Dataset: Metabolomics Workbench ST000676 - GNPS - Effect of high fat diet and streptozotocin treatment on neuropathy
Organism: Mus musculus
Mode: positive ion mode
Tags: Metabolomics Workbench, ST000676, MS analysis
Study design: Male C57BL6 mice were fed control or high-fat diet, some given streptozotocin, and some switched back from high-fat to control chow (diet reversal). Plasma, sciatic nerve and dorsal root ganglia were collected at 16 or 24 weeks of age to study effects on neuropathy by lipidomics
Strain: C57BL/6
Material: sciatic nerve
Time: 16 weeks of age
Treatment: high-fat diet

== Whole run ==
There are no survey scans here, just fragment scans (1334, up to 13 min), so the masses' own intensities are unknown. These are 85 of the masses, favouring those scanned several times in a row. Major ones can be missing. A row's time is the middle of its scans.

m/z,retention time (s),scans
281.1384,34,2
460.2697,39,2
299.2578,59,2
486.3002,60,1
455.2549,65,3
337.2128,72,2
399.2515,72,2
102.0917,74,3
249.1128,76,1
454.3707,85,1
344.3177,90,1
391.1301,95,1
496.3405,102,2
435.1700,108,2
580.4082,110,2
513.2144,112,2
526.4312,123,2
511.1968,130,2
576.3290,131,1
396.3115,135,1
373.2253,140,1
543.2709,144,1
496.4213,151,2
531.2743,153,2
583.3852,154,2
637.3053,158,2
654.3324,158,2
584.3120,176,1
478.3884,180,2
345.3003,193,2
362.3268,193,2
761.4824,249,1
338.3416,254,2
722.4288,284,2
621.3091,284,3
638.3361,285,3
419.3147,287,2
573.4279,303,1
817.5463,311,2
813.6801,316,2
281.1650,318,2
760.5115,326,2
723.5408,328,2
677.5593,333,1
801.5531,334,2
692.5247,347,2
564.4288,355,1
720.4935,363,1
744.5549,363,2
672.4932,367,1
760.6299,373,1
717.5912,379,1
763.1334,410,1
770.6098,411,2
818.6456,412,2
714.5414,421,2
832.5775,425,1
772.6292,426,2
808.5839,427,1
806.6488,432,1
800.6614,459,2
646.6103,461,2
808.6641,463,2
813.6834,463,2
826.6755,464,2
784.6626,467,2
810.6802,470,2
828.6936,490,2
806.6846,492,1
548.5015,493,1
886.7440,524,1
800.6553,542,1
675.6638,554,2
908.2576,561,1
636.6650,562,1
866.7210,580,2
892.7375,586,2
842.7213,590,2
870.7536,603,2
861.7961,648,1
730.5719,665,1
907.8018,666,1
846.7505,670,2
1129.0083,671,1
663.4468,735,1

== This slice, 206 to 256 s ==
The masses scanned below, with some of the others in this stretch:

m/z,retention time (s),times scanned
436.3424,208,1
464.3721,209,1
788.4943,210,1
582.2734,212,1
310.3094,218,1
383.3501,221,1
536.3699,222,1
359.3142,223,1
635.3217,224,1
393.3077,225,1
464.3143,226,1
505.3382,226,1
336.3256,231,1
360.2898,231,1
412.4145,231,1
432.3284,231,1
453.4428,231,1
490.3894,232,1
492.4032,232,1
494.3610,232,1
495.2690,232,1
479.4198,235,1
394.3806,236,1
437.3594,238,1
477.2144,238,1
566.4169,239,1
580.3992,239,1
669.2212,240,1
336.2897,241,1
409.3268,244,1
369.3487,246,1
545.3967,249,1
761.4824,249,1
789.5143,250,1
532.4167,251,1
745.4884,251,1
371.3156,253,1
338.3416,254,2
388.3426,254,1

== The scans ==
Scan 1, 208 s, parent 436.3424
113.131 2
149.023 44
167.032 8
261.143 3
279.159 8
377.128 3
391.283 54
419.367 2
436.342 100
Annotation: Ion C26H46NO4+, likely [M+NH4]+ of C26H42O4; structure open. Class: Benzene and substituted derivatives.
Assigned peaks: 436.342 = precursor; 391.283 = C24H39O4+ (C2H7N lost); 279.159 = C16H23O4+; 149.023 = C8H5O3+

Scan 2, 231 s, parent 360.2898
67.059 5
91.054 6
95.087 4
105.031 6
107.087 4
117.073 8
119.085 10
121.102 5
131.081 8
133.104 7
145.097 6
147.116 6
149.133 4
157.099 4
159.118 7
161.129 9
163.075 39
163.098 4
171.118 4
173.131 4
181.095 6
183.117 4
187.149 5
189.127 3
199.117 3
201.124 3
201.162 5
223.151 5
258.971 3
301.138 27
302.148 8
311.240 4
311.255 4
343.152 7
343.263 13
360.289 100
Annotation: Tentative composition C23H38NO2+.

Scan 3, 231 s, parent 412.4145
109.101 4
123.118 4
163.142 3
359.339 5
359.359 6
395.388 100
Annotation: Tentative composition C26H54NO2+. This ion alone may not settle the call.
Assigned peaks: 395.388 = C26H51O2+ (NH3 lost)

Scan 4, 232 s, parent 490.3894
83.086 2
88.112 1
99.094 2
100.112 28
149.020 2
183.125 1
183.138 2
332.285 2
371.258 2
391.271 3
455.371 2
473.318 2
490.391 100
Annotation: Tentative composition C30H52NO4+. Class: Steroids and steroid derivatives.
Assigned peaks: 490.391 = precursor; 183.138 = C11H19O2+; 100.112 = C6H14N+; 83.086 = C6H11+

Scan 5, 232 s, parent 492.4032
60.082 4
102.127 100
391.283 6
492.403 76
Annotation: Tentative composition C30H54NO4+.
Assigned peaks: 492.403 = precursor; 391.283 = C24H39O4+

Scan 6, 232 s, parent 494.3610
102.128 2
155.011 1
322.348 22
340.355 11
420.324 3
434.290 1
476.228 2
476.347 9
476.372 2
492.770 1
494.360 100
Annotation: Probably LPE O-20:1, C25H52NO6P, as [M+H]+.
Assigned peaks: 494.360 = precursor; 476.347 = C25H51NO5P+ (H2O lost); 420.324 = C22H47NO4P+ (C3H6O2 lost); 340.355 = C22H46NO+; 322.348 = C22H44N+; 155.011 = C3H8O5P+; 102.128 = C6H16N+

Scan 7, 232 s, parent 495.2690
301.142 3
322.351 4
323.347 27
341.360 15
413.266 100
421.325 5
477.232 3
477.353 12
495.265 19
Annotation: Candidate ion formulas, none certain: C23H44O9P+ 0.08.

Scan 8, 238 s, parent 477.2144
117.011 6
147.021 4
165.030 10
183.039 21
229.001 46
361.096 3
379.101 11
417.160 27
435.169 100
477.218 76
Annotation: Tentative composition C22H39O7P2+. Class: Benzene and substituted derivatives.
Assigned peaks: 477.218 = precursor; 435.169 = C19H33O7P2+ (C3H6 lost); 417.160 = C19H31O6P2+ (C3H8O lost); 229.001 = C5H11O6P2+; 165.030 = C5H10O4P+; 147.021 = C5H8O3P+

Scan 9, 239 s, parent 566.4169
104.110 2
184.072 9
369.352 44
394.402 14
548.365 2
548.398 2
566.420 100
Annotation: Tentatively the lipid LPC 21:0 (C29H60NO7P, [M+H]+).
Assigned peaks: 566.420 = precursor; 394.402 = C26H52NO+; 369.352 = C27H45+; 184.072 = C5H15NO4P+

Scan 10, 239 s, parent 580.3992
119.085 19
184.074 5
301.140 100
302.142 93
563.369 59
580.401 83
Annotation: Candidate ion formulas, none certain: C29H59NO8P+ 0.10.

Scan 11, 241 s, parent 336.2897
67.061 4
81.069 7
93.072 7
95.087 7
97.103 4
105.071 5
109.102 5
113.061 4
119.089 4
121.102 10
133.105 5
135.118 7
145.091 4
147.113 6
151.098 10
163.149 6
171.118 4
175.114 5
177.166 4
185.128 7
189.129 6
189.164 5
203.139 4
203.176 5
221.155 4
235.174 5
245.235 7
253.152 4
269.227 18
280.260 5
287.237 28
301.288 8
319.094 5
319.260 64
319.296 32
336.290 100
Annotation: Tentative composition C21H38NO2+. This scan alone may not settle the call.

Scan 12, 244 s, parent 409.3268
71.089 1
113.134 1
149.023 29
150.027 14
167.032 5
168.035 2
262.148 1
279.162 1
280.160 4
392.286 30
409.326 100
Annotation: Composition C23H46NaO4+; not identified further. This ion alone may not settle the call.

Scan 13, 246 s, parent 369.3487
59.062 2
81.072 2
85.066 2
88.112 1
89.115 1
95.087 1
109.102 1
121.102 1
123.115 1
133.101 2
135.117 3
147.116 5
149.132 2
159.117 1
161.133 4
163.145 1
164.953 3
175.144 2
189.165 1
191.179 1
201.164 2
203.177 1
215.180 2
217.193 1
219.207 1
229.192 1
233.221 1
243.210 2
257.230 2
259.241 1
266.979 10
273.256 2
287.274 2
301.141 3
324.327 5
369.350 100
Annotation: Tentative composition C27H45+. This scan alone may not settle the call.

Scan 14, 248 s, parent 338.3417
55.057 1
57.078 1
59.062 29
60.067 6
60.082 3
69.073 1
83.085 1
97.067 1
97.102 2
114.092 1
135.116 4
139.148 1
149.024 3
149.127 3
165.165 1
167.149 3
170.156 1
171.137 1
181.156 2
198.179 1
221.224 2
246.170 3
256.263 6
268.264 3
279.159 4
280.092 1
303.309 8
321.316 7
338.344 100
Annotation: Tentative composition C22H44NO+.

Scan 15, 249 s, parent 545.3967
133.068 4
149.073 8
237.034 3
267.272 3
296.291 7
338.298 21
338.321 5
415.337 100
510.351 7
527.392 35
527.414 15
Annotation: Ion C29H57N2O5S+, likely [M+H]+ of C29H56N2O5S; structure open. Class: Fatty Acyls.
Possible structures for C29H56N2O5S [M+H]+ (probability): CCCCCCCCCCCCCCCCCC(=O)SCCNC(=O)CCNC(=O)C(O)C(C)(C)CO (in silico) (0.17); not listed (0.83)

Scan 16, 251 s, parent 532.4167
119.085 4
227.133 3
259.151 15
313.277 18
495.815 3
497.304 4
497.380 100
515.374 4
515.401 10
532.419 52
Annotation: Precursor loses H2O + NH3 to 497.380. Candidate ion formulas, none certain: C33H58NO2S+ 0.70. If right, neutral C33H57NO2S, [M+H]+. If C33H58NO2S+: fragment formulas: 497.380 C33H53OS+, 259.151 C17H23S+, 119.085 C9H11+.

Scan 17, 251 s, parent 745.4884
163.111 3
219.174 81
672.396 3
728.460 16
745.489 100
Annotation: [M+NH4]+ of C44H61N3O6; best candidate, uncertain: CC(C)(C)c1cc(Cn2c(=O)n(Cc3cc(C(C)(C)C)c(O)c(C(C)(C)C)c3)c(=O)n(Cc3cc(C(C)(C)C)c(O)c(C(C)(C)C)c3)c2=O)ccc1O. Class: Benzene and substituted derivatives.
Assigned peaks: 745.489 = precursor; 728.460 = C44H62N3O6+ (NH3 lost); 219.174 = C15H23O+; 163.111 = C11H15O+
Possible structures for C44H61N3O6 [M+NH4]+ (probability): CC(C)(C)c1cc(Cn2c(=O)n(Cc3cc(C(C)(C)C)c(O)c(C(C)(C)C)c3)c(=O)n(Cc3cc(C(C)(C)C)c(O)c(C(C)(C)C)c3)c2=O)ccc1O (0.67); not listed (0.33)

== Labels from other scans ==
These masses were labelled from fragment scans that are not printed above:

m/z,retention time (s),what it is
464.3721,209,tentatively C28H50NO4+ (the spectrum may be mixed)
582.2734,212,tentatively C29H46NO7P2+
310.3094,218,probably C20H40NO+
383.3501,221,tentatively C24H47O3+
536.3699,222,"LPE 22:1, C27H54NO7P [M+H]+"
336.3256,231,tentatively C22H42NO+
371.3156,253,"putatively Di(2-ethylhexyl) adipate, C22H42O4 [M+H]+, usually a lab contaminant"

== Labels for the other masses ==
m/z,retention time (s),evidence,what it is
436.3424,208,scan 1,probably C26H42O4 [M+NH4]+
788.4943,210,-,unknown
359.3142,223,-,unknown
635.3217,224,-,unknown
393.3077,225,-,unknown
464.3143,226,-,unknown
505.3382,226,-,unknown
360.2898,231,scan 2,tentatively C23H38NO2+
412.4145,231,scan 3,tentatively C26H54NO2+
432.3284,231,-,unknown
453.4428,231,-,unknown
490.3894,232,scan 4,tentatively C30H52NO4+
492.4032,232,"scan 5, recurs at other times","tentatively C30H54NO4+ (perhaps background, or a peak's tail)"
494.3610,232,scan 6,"likely LPE O-20:1, C25H52NO6P [M+H]+"
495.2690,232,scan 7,unknown
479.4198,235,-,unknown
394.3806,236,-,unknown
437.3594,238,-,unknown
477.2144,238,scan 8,tentatively C22H39O7P2+
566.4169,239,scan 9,"tentatively LPC 21:0, C29H60NO7P [M+H]+"
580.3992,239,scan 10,unknown
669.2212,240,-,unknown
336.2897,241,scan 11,tentatively C21H38NO2+
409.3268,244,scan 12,probably C23H46NaO4+
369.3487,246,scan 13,tentatively C27H45+
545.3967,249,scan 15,probably C29H56N2O5S [M+H]+
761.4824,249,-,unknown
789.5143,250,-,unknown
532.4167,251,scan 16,unknown
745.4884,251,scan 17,"tentatively CC(C)(C)c1cc(Cn2c(=O)n(Cc3cc(C(C)(C)C)c(O)c(C(C)(C)C)c3)c(=O)n(Cc3cc(C(C)(C)C)c(O)c(C(C)(C)C)c3)c2=O)ccc1O, C44H61N3O6 [M+NH4]+, usually a lab contaminant"
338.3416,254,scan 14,tentatively C22H44NO+
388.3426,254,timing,"probably [M+NH4]+ of the molecule that gives 371.3156 (putatively Di(2-ethylhexyl) adipate), usually a lab contaminant"

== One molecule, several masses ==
- At 253 s, 2 masses probably come from one molecule, putatively Di(2-ethylhexyl) adipate (C22H42O4), usually a lab contaminant: 371.3156 [M+H]+ and 388.3426 [M+NH4]+.